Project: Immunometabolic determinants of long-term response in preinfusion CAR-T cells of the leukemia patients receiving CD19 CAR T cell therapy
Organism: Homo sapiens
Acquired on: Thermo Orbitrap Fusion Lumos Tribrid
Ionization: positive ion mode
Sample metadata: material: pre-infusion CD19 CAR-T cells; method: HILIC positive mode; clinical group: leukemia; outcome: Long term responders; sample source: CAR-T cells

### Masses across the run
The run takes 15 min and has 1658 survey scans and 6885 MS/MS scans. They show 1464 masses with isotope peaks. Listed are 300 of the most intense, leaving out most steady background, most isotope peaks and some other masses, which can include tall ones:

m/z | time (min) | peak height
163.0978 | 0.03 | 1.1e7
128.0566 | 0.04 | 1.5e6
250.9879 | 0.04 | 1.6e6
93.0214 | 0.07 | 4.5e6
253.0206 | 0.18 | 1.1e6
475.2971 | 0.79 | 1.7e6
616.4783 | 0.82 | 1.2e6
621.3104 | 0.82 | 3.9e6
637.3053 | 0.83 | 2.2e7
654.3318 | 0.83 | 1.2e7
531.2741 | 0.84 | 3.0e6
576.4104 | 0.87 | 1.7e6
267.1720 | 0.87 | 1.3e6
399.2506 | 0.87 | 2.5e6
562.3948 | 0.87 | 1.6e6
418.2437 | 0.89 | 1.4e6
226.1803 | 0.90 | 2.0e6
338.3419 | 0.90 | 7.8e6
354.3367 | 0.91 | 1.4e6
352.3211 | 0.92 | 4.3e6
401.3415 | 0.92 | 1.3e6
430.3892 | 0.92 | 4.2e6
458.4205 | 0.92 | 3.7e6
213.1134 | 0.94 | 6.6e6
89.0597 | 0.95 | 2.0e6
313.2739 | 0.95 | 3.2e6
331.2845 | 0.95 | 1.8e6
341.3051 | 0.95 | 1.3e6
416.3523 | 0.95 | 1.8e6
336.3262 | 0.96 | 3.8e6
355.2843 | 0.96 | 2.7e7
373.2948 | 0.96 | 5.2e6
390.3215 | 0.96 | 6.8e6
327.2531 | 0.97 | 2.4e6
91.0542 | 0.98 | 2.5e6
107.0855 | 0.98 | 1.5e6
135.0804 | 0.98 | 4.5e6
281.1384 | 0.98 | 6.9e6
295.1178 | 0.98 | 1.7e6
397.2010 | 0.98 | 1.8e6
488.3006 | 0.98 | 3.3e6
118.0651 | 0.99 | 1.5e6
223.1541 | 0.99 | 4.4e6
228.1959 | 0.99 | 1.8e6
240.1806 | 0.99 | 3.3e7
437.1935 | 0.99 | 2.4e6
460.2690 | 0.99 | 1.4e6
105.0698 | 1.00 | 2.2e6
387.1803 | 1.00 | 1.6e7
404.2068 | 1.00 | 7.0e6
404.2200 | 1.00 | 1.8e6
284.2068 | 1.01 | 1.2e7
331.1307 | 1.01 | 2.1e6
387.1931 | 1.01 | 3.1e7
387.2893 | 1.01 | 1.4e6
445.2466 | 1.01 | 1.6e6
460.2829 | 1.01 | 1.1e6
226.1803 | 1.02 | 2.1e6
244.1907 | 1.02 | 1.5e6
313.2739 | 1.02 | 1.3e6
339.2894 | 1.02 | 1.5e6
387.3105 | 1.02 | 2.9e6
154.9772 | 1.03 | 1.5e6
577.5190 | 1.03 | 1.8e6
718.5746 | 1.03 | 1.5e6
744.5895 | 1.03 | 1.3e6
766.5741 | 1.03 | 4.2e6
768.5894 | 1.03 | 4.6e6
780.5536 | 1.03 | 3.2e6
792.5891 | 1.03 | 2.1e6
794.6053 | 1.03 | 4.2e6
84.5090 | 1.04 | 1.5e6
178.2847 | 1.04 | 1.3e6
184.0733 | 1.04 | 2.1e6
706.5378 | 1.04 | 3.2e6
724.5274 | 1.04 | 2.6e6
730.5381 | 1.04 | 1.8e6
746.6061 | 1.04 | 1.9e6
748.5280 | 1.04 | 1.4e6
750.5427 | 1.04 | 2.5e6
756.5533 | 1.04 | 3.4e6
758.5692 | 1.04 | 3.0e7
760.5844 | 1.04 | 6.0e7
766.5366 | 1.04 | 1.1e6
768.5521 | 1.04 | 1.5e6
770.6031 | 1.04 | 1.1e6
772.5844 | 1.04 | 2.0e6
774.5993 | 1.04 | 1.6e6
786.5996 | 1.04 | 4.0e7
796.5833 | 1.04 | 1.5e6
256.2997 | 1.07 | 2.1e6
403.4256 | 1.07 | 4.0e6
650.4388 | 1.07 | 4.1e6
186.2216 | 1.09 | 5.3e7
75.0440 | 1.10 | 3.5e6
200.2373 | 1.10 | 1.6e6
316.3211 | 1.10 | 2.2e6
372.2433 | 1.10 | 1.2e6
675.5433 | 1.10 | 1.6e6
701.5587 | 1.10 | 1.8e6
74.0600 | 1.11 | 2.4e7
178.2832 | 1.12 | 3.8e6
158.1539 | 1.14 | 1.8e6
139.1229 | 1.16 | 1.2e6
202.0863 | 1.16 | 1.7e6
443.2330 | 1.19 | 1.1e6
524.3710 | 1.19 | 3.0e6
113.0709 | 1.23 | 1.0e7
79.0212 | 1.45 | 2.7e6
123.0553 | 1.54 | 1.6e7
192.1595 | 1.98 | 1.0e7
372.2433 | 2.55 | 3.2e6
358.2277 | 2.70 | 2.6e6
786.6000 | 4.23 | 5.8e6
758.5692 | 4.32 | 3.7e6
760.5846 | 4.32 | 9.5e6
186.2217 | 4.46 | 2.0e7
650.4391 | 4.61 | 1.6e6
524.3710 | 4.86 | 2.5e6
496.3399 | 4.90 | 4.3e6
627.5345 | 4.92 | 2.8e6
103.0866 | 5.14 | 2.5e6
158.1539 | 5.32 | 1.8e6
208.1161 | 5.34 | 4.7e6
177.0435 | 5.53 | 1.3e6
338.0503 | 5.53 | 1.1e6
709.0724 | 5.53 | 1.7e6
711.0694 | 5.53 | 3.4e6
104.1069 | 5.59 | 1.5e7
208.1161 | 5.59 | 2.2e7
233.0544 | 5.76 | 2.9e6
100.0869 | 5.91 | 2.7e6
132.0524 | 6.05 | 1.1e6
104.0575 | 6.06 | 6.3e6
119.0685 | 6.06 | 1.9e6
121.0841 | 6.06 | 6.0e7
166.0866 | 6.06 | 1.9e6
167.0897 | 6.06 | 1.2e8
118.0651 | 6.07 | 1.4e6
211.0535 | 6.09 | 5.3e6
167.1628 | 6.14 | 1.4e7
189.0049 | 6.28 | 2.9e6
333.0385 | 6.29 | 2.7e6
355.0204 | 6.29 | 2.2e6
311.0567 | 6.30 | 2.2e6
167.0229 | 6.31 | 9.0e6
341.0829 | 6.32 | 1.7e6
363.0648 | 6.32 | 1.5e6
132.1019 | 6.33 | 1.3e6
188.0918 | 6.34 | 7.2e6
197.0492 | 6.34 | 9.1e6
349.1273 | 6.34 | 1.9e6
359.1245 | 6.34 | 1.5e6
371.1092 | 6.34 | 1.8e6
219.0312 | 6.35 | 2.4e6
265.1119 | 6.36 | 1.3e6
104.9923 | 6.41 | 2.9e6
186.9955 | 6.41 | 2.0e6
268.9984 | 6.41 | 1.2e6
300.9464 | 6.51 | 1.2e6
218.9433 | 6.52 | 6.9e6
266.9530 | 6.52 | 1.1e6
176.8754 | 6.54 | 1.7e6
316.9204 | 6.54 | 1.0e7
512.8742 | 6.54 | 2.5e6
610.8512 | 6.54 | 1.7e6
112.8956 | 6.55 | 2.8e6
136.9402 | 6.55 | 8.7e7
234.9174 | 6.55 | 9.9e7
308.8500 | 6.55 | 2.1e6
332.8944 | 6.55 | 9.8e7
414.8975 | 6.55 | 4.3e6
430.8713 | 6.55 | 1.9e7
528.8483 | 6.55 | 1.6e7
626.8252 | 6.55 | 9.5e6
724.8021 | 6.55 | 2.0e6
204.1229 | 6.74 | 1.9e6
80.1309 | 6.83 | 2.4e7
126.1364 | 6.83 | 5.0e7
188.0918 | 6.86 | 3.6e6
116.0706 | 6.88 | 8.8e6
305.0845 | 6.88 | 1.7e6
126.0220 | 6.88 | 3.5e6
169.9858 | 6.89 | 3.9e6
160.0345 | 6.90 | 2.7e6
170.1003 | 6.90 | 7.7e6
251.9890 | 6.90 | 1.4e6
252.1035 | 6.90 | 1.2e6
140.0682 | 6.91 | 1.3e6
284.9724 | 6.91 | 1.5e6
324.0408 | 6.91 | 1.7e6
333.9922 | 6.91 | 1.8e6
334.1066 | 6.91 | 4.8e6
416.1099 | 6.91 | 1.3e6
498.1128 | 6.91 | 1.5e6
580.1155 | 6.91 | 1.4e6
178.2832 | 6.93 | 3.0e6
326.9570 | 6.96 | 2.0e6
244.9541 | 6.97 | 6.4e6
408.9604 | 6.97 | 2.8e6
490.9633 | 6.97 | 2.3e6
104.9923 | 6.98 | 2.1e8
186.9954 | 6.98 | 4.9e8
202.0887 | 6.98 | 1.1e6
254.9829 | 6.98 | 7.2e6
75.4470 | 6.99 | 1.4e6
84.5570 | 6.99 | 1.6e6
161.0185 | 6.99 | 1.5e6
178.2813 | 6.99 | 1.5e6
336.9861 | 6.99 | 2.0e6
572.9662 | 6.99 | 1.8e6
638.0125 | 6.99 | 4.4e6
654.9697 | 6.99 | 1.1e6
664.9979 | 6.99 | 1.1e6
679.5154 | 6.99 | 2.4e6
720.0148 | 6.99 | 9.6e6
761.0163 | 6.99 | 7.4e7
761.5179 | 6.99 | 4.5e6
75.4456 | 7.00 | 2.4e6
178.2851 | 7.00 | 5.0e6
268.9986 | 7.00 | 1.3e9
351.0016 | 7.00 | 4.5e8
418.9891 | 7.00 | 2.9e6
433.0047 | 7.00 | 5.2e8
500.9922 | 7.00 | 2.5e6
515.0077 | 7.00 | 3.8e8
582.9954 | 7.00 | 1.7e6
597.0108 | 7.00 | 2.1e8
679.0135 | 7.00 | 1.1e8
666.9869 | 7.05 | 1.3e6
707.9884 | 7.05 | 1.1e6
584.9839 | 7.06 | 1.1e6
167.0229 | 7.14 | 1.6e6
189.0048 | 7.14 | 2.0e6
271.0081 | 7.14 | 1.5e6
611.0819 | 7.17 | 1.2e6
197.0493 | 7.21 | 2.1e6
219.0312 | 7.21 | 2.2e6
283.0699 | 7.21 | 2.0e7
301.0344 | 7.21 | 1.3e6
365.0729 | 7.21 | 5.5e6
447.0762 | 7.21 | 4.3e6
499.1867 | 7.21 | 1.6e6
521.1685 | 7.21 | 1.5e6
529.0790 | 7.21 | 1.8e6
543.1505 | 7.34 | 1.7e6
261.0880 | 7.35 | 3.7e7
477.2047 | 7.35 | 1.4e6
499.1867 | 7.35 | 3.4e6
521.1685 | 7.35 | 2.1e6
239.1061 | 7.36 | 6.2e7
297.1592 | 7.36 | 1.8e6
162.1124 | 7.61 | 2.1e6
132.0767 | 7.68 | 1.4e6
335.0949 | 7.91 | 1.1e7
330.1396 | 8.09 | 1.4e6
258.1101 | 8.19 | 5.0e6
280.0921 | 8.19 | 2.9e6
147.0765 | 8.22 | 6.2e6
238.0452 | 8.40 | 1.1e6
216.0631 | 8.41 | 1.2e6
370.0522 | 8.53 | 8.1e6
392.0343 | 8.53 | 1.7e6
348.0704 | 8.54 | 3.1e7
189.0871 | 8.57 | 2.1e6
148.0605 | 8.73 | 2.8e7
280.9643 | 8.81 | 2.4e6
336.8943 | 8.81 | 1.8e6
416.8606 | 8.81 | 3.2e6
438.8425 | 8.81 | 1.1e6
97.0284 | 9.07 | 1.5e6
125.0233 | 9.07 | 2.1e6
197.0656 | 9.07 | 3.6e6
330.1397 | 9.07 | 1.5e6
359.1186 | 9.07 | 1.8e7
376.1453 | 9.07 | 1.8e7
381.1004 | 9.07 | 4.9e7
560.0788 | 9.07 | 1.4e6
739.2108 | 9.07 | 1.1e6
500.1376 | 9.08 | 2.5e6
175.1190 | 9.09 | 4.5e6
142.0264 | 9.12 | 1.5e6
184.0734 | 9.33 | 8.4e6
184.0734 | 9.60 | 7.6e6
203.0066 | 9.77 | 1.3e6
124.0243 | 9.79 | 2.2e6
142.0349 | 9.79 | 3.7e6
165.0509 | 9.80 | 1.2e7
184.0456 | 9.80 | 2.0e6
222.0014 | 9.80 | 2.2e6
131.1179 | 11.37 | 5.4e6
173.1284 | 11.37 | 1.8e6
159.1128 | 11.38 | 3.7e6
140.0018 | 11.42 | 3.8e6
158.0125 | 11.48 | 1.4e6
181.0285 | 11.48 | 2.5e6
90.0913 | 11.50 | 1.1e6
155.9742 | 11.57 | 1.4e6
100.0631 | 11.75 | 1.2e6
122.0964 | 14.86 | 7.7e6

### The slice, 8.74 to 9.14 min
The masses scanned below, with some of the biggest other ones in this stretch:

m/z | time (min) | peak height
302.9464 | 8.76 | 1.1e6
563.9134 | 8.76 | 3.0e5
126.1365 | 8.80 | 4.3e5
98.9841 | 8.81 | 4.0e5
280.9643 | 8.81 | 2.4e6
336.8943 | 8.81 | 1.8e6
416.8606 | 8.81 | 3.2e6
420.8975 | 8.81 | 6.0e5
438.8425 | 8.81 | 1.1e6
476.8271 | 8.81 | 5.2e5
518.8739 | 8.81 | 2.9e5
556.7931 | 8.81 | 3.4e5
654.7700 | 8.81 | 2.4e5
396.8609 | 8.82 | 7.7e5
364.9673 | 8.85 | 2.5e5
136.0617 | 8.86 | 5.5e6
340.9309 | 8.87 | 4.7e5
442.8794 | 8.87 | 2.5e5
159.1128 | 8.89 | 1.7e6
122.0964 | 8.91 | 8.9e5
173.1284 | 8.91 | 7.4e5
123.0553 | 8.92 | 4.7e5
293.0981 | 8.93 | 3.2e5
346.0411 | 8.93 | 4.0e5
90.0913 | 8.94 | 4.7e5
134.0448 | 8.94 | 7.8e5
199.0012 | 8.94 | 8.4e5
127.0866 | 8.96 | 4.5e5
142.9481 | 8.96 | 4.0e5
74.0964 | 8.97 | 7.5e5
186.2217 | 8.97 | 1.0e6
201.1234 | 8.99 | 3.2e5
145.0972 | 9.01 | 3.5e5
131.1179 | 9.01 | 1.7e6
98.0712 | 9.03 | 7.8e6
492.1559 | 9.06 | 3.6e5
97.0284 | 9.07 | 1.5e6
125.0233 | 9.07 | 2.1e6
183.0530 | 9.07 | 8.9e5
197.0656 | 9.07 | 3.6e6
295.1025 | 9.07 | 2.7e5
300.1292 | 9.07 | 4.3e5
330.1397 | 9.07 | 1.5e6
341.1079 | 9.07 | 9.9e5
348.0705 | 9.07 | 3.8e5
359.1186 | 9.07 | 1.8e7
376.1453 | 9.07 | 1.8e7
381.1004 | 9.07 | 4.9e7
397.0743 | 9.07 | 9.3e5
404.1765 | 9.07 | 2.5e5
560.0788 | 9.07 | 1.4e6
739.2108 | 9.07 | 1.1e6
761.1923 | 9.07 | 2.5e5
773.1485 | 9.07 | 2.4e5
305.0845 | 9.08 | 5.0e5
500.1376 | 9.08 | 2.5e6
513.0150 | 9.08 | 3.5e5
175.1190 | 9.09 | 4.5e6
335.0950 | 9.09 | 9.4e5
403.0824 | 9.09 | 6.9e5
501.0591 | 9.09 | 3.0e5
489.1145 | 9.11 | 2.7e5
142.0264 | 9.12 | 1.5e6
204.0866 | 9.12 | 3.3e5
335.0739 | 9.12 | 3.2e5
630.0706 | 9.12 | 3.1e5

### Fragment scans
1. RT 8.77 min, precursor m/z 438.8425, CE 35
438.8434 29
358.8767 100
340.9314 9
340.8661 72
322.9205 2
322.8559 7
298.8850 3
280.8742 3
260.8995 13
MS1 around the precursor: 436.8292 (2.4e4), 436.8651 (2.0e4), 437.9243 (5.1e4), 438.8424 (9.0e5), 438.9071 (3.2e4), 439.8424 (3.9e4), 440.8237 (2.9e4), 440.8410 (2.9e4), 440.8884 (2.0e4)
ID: Likely inorganic or metal-containing ion.

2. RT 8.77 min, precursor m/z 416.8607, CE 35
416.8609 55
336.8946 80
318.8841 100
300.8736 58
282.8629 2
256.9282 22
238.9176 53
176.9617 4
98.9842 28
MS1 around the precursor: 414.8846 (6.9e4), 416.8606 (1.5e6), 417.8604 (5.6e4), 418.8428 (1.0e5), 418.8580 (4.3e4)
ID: Likely inorganic or metal-containing ion.

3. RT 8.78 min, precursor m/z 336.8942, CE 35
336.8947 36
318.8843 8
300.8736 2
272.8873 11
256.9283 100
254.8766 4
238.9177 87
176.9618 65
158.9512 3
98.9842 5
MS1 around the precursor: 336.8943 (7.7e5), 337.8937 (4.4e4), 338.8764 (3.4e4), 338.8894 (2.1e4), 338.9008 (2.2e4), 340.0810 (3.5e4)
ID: Likely inorganic or metal-containing ion.

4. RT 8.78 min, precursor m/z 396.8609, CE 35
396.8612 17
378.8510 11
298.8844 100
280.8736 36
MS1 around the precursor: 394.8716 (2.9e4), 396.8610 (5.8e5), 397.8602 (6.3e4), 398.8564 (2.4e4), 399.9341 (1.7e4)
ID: Likely inorganic or metal-containing ion.

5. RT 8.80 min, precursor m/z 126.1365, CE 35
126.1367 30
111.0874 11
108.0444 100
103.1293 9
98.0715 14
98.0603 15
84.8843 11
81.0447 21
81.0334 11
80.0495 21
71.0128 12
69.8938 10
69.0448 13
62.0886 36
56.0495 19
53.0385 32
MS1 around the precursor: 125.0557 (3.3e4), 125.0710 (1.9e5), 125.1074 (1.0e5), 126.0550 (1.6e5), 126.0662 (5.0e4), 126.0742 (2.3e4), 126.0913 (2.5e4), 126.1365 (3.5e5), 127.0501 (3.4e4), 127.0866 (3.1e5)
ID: No confident formula. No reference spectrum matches.

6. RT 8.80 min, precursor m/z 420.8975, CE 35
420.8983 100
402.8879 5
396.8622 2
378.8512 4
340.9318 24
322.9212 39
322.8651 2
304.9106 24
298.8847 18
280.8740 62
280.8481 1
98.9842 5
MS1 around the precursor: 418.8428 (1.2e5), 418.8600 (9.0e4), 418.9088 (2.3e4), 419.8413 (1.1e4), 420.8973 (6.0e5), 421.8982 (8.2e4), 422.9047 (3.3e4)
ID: Likely inorganic or metal-containing ion.

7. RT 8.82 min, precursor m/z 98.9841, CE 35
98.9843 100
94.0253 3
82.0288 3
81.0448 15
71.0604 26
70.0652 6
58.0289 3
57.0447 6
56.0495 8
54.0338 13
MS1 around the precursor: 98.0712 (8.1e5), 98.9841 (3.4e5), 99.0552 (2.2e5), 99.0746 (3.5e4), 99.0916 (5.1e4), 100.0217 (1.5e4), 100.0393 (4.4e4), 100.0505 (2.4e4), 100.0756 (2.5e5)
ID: No confident formula. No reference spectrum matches.

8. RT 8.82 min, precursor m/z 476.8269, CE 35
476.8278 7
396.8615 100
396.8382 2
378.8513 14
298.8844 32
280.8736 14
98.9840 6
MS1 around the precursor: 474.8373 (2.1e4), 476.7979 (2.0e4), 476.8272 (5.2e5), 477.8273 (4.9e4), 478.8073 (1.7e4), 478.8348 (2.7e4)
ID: Likely inorganic or metal-containing ion.

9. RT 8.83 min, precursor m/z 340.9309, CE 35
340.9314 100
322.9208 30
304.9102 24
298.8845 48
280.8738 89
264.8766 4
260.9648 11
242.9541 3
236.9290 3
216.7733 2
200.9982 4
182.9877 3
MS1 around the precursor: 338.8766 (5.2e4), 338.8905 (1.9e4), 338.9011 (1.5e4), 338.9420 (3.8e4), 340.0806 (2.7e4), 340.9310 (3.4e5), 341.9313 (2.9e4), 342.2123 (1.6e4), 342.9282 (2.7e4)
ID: Likely inorganic or metal-containing ion.

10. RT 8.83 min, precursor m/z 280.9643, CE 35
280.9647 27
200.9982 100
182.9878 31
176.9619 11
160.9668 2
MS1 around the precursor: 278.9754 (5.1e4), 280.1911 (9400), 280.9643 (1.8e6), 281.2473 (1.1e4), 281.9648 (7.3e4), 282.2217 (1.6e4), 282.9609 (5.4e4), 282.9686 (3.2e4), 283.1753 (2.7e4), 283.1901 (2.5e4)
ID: Mass differences fit HPO3 to 200.9982, H3PO4 to 182.9878. Candidate ion formulas, none certain: C4H11O8P2S+ 0.58. The first would be C4H10O8P2S as [M+H]+. Assuming C4H11O8P2S+: assigned product ions: 200.9982 C4H10O5PS+, 182.9878 C4H8O4PS+. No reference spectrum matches.

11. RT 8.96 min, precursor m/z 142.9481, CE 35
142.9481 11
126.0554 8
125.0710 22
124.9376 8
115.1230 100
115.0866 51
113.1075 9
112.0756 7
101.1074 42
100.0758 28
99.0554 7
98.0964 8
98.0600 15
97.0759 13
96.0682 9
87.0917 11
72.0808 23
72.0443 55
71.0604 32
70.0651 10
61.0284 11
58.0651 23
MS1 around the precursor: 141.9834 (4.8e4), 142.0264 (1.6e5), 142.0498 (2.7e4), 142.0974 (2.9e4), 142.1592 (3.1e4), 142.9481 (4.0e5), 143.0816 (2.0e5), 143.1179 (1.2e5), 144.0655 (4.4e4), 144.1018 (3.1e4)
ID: No confident formula. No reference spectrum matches.

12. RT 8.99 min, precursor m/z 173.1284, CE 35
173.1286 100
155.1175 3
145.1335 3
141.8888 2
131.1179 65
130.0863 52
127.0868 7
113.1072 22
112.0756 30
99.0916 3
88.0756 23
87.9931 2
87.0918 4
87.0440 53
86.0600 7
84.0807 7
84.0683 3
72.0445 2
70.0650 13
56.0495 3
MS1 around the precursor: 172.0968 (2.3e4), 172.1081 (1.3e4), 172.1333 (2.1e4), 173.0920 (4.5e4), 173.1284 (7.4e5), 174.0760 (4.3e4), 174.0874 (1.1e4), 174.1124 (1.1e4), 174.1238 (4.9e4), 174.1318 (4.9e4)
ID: Ion formula C8H17N2O2+; adduct and structure open.
Peak assignments:
173.1286: C8H17N2O2+ (precursor)
155.1175: C8H15N2O+ (H2O lost)
145.1335: C7H17N2O+ (CO lost)
131.1179: C6H15N2O+ (C2H2O lost)
130.0863: C6H12NO2+ (C2H5N lost)
127.0868: C6H11N2O+ (C2H6O lost)
113.1072: C6H13N2+ (C2H4O2 lost)
112.0756: C6H10NO+ (C2H7NO lost)
88.0756: C4H10NO+ (C4H7NO lost)
87.0918: C4H11N2+ (C4H6O2 lost)
87.0440: C4H7O2+ (C4H10N2 lost)
86.0600: C4H8NO+ (C4H9NO lost)
84.0807: C5H10N+ (C3H7NO2 lost)
70.0650: C4H8N+
56.0495: C3H6N+

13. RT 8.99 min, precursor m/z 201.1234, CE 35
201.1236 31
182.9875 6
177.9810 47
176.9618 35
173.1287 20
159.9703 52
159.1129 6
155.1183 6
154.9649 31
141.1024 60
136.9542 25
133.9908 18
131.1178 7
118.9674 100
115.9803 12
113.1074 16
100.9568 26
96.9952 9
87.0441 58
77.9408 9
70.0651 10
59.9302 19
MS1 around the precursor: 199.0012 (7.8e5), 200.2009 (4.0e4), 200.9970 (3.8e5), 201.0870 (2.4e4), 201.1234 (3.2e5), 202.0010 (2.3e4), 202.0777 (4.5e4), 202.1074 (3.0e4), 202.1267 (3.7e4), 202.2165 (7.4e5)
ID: Tentative composition C9H17N2O3+. Much of the strong signal is not assigned to this ion. The spectrum may be mixed.

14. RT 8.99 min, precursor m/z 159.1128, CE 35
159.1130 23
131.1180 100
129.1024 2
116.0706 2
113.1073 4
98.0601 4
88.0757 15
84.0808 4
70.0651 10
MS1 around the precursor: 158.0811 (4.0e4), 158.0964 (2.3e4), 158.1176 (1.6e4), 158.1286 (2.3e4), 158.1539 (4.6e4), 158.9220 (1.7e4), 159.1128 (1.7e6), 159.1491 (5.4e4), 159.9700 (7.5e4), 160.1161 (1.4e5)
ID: Likely 4-(2-hydroxyethyl)piperazine-1-carbaldehyde, O=CN1CCN(CCO)CC1 (C7H14N2O2, [M+H]+). Likely class: Diazinanes.
Peak assignments:
159.1130: C7H15N2O2+ (precursor)
131.1180: C6H15N2O+ (CO lost)
113.1073: C6H13N2+ (CH2O2 lost)
88.0757: C4H10NO+ (C3H5NO lost)
70.0651: C4H8N+ (C3H7NO2 lost)
Candidates for C7H14N2O2 [M+H]+, with the chance of each:
4-(2-hydroxyethyl)piperazine-1-carbaldehyde, O=CN1CCN(CCO)CC1: 74%
1-(2-hydroxyethyl)-3-methylpiperazin-2-one, CC1NCCN(CCO)C1=O: 3%
something else: 23%

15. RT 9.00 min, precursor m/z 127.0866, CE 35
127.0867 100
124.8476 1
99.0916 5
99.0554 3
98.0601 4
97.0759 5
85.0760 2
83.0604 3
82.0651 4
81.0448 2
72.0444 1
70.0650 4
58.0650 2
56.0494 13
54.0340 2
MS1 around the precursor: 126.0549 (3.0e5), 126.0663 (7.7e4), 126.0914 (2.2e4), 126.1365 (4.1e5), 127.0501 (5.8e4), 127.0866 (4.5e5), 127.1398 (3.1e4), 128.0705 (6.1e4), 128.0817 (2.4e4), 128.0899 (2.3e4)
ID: Ion formula C6H11N2O+; adduct and structure open. May be an in-source fragment.
Peak assignments:
127.0867: C6H11N2O+ (precursor)
99.0916: C5H11N2+ (CO lost)
99.0554: C4H7N2O+ (C2H4 lost)
98.0601: C5H8NO+ (CH3N lost)
97.0759: C5H9N2+ (CH2O lost)
85.0760: C4H9N2+ (C2H2O lost)
83.0604: C4H7N2+ (C2H4O lost)
82.0651: C5H8N+ (CH3NO lost)
81.0448: C4H5N2+ (C2H6O lost)
72.0444: C3H6NO+ (C3H5N lost)
70.0650: C4H8N+ (C2H3NO lost)
58.0650: C3H8N+ (C3H3NO lost)
56.0494: C3H6N+ (C3H5NO lost)
54.0340: C3H4N+ (C3H7NO lost)

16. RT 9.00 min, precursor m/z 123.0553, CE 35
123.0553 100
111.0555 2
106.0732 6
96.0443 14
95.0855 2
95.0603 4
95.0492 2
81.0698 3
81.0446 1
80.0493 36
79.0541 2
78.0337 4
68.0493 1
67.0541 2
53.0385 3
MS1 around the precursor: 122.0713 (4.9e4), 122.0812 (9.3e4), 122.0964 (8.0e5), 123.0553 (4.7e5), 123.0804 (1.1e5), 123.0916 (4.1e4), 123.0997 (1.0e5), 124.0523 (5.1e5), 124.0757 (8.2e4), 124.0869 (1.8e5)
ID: Formula C6H6N2O, ion [M+H]+. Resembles Nicotinamide (NC(=O)c1cccnc1) but not peak for peak; possibly an isomer. The spectrum does not separate it from Isonicotinamide (NC(=O)c1ccncc1). Belongs to Pyridines and derivatives.
Peak assignments:
123.0553: C6H7N2O+ (precursor)
96.0443: C5H6NO+ (HCN lost)
80.0493: C5H6N+ (HNCO lost)
78.0337: C5H4N+ (CH3NO lost)
68.0493: C4H6N+ (C2HNO lost)
53.0385: C4H5+ (C2H2N2O lost)

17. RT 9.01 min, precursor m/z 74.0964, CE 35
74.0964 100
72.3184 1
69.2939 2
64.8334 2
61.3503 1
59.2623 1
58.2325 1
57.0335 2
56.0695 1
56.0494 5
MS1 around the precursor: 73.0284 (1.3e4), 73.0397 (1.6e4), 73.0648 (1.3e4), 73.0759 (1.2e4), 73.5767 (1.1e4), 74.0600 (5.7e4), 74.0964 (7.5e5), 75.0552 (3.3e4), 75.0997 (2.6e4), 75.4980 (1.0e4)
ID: Ion formula C4H12N+; adduct and structure open. May be an in-source fragment.

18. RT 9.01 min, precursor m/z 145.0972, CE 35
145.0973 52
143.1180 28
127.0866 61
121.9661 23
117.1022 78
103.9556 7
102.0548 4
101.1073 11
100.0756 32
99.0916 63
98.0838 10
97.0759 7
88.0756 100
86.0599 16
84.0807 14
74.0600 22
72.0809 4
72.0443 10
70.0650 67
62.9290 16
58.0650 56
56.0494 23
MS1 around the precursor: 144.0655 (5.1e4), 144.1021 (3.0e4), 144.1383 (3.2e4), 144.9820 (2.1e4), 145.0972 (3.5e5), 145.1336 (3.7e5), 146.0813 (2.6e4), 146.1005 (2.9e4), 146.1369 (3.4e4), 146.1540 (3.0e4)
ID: C6H13N2O2+; most likely C6H12N2O2 as [M+H]+. No structure assigned. Likely class: Carboxylic acids and derivatives.
Peak assignments:
145.0973: C6H13N2O2+ (precursor)
127.0866: C6H11N2O+ (H2O lost)
117.1022: C5H13N2O+ (CO lost)
102.0548: C4H8NO2+ (C2H5N lost)
101.1073: C5H13N2+ (CO2 lost)
100.0756: C5H10NO+ (CH3NO lost)
99.0916: C5H11N2+ (CH2O2 lost)
97.0759: C5H9N2+ (CH4O2 lost)
88.0756: C4H10NO+ (C2H3NO lost)
86.0599: C4H8NO+ (C2H5NO lost)
84.0807: C5H10N+ (CH3NO2 lost)
74.0600: C3H8NO+ (C3H5NO lost)
72.0809: C4H10N+ (C2H3NO2 lost)
72.0443: C3H6NO+ (C3H7NO lost)
70.0650: C4H8N+ (C2H5NO2 lost)
58.0650: C3H8N+ (C3H5NO2 lost)
56.0494: C3H6N+ (C3H7NO2 lost)
Candidates for C6H12N2O2 [M+H]+, with the chance of each:
1-(2-hydroxyethyl)piperazin-2-one, O=C1CNCCN1CCO: 34%
4-(2-hydroxyethyl)piperazin-2-one, O=C1CN(CCO)CCN1: 10%
something else: 56%

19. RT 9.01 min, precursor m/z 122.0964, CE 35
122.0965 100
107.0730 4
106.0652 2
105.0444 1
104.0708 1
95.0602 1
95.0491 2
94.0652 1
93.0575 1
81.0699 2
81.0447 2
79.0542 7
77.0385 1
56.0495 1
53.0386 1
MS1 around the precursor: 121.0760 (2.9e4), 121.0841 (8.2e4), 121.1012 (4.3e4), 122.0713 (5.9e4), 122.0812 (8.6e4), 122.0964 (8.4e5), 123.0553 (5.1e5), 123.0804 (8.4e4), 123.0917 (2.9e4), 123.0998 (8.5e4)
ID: C8H12N+; most likely C8H11N as [M+H]+. No structure assigned. Likely class: Pyridines and derivatives.
Peak assignments:
122.0965: C8H12N+ (precursor)
107.0730: C7H9N+•
106.0652: C7H8N+ (CH4 lost)
94.0652: C6H8N+ (C2H4 lost)
93.0575: C6H7N+•
81.0699: C6H9+ (C2H3N lost)
79.0542: C6H7+ (C2H5N lost)
77.0385: C6H5+ (C2H7N lost)
56.0495: C3H6N+ (C5H6 lost)
53.0386: C4H5+ (C4H7N lost)
Candidates for C8H11N [M+H]+, with the chance of each:
2,4,6-Trimethylpyridine, Cc1cc(C)nc(C)c1: 41%
2,3,6-trimethylpyridine, Cc1ccc(C)c(C)n1: 6%
something else: 53%

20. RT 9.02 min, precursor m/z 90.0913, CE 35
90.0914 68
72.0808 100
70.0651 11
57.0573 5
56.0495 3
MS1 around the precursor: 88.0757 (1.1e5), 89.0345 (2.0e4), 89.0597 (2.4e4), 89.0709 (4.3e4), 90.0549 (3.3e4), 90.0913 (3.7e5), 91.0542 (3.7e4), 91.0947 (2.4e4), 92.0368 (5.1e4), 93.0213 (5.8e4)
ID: [M+H]+ of C4H11NO; best candidate, uncertain: Dimethylethanolamine, CN(C)CCO. Likely class: Organonitrogen compounds.
Peak assignments:
90.0914: C4H12NO+ (precursor)
72.0808: C4H10N+ (H2O lost)
Candidates for C4H11NO [M+H]+, with the chance of each:
Dimethylethanolamine, CN(C)CCO: 67%
something else: 33%

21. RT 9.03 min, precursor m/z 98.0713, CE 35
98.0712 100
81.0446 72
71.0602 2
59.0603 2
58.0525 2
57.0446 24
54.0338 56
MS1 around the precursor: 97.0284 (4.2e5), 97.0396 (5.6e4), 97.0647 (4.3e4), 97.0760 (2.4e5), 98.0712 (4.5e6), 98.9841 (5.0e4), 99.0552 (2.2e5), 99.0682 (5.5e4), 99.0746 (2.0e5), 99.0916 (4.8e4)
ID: Ion formula C4H8N3+; adduct and structure open.
Peak assignments:
98.0712: C4H8N3+ (precursor)
81.0446: C4H5N2+ (NH3 lost)
57.0446: C2H5N2+ (C2H3N lost)
54.0338: C3H4N+ (CH4N2 lost)

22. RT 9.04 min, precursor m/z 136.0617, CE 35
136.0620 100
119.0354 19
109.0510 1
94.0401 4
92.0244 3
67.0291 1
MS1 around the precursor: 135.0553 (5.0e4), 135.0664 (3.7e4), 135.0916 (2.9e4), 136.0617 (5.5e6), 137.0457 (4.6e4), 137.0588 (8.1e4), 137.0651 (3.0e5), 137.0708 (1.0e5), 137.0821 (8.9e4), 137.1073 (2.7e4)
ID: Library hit: Adenine; C5H5N5; [M+H]+; Nc1ncnc2[nH]cnc12. (Organoheterocyclic compounds > Imidazopyrimidines).
Peak assignments:
136.0620: C5H6N5+ (precursor)
119.0354: C5H3N4+ (NH3 lost)
109.0510: C4H5N4+ (HCN lost)
94.0401: C4H4N3+ (CH2N2 lost)
92.0244: C4H2N3+ (CH4N2 lost)
67.0291: C3H3N2+ (C2H3N3 lost)

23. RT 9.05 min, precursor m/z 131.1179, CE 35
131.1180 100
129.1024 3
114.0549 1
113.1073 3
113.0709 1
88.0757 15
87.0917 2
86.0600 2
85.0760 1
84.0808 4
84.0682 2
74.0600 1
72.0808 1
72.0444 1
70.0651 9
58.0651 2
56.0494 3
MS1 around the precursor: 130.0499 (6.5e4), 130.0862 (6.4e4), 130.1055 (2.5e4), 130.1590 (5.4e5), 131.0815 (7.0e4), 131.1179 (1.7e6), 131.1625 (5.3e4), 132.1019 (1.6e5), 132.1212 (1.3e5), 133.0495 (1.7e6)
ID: Level 3: C6H14N2O | [M+H]+ | 1-Piperazineethanol or isomer | OCCN1CCNCC1.
Peak assignments:
131.1180: C6H15N2O+ (precursor)
113.1073: C6H13N2+ (H2O lost)
88.0757: C4H10NO+ (C2H5N lost)
84.0808: C5H10N+ (CH5NO lost)
70.0651: C4H8N+ (C2H7NO lost)
58.0651: C3H8N+ (C3H7NO lost)
56.0494: C3H6N+ (C3H9NO lost)

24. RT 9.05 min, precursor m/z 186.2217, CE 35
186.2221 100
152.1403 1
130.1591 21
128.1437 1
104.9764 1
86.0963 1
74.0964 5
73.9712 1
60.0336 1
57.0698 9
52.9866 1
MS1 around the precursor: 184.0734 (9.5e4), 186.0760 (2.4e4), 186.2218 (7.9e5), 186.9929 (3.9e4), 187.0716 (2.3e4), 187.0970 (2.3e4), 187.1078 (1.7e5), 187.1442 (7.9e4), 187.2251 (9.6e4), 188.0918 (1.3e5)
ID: Ion formula C12H28N+; adduct and structure open. Likely class: Organonitrogen compounds.
Peak assignments:
186.2221: C12H28N+ (precursor)
130.1591: C8H20N+ (C4H8 lost)
128.1437: C8H18N+ (C4H10 lost)
86.0963: C5H12N+
74.0964: C4H12N+
57.0698: C4H9+

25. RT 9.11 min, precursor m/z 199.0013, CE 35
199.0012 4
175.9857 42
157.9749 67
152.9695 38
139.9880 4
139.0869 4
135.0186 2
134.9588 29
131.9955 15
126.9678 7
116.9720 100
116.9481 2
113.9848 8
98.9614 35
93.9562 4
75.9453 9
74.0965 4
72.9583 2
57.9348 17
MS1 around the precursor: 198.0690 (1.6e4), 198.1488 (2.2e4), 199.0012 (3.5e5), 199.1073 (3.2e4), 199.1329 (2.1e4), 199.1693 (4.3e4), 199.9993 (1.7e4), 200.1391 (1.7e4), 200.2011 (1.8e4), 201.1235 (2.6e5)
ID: Likely inorganic or metal-containing ion.

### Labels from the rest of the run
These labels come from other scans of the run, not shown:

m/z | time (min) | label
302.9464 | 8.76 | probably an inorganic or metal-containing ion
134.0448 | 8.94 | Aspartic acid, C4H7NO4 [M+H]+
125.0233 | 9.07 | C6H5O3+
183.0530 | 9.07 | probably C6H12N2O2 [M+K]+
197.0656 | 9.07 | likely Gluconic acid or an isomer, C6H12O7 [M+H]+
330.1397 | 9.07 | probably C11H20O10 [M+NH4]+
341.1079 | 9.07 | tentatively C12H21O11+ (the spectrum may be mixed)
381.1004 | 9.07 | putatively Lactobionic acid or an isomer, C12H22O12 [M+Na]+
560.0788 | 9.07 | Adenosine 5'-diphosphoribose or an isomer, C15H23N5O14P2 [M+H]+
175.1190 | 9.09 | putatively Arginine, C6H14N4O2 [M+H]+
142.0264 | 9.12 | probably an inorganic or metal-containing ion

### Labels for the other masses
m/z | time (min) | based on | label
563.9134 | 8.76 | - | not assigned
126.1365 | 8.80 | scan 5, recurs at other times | not assigned (perhaps background, or a peak's tail)
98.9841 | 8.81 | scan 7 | not assigned
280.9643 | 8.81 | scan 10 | not assigned
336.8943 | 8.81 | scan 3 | probably an inorganic or metal-containing ion
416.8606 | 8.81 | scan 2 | probably an inorganic or metal-containing ion
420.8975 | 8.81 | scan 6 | probably an inorganic or metal-containing ion
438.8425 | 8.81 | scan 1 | probably an inorganic or metal-containing ion
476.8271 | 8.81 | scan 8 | probably an inorganic or metal-containing ion
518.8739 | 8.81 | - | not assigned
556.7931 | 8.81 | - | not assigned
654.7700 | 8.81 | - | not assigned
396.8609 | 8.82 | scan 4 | probably an inorganic or metal-containing ion
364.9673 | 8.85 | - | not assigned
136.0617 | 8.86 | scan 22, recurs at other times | putatively Adenine, C5H5N5 [M+H]+ (perhaps background, or a peak's tail)
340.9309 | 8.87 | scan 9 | probably an inorganic or metal-containing ion
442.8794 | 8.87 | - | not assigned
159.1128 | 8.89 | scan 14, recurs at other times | likely 4-(2-hydroxyethyl)piperazine-1-carbaldehyde, C7H14N2O2 [M+H]+, usually a lab contaminant (perhaps background, or a peak's tail)
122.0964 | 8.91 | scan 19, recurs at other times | probably C8H11N [M+H]+ (perhaps background, or a peak's tail)
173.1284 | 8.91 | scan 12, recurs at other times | C8H17N2O2+ (perhaps background, or a peak's tail)
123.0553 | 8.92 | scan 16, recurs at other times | tentatively Nicotinamide or an isomer, C6H6N2O [M+H]+ (perhaps background, or a peak's tail)
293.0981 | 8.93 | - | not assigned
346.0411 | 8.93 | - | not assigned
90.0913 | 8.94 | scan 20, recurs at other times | tentatively Dimethylethanolamine, C4H11NO [M+H]+ (perhaps background, or a peak's tail)
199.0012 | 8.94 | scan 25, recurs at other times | probably an inorganic or metal-containing ion (perhaps background, or a peak's tail)
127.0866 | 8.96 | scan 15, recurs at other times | C6H11N2O+ (perhaps background, or a peak's tail)
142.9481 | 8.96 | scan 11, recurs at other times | not assigned (perhaps background, or a peak's tail)
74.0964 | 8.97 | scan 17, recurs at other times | probably C4H12N+ (perhaps background, or a peak's tail)
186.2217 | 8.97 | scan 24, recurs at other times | C12H28N+ (perhaps background, or a peak's tail)
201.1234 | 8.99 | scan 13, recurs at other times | tentatively C9H17N2O3+ (the spectrum may be mixed) (perhaps background, or a peak's tail)
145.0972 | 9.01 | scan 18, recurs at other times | probably C6H12N2O2 [M+H]+ (perhaps background, or a peak's tail)
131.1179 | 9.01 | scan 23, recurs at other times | tentatively 1-Piperazineethanol or an isomer, C6H14N2O [M+H]+, usually a lab contaminant (perhaps background, or a peak's tail)
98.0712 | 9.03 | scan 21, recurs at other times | C4H8N3+ (perhaps background, or a peak's tail)
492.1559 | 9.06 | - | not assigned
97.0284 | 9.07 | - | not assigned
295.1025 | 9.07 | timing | probably [M+H-H2O]+ of the molecule that gives 330.1397 (C11H20O10)
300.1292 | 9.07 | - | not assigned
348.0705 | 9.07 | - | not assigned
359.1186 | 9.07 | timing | probably [M+H]+ of the molecule that gives 381.1004 (putatively Lactobionic acid or an isomer)
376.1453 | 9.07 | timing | probably [M+NH4]+ of the molecule that gives 381.1004 (putatively Lactobionic acid or an isomer)
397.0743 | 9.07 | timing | probably [M+K]+ of the molecule that gives 381.1004 (putatively Lactobionic acid or an isomer)
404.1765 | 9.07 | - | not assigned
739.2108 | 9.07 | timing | probably [2M+Na]+ of the molecule that gives 381.1004 (putatively Lactobionic acid or an isomer)
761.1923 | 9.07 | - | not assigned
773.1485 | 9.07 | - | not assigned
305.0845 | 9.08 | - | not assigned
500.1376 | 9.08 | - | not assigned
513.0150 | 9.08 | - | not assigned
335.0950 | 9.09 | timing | probably [M+Na]+ of the molecule that gives 330.1397 (C11H20O10)
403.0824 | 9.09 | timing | probably [M+2Na-H]+ of the molecule that gives 381.1004 (putatively Lactobionic acid or an isomer)
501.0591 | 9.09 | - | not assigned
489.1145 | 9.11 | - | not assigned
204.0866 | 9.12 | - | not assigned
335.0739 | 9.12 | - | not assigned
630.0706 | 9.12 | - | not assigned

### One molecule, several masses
- At 9.07 min, 6 masses probably come from one molecule, putatively Lactobionic acid or an isomer (C12H22O12): 381.1004 [M+Na]+, 359.1186 [M+H]+, 376.1453 [M+NH4]+, 397.0743 [M+K]+, 403.0824 [M+2Na-H]+ and 739.2108 [2M+Na]+.
- At 9.07 min, 3 masses probably come from one molecule, C11H20O10: 330.1397 [M+NH4]+, 335.0950 [M+Na]+ and 295.1025 [M+H-H2O]+.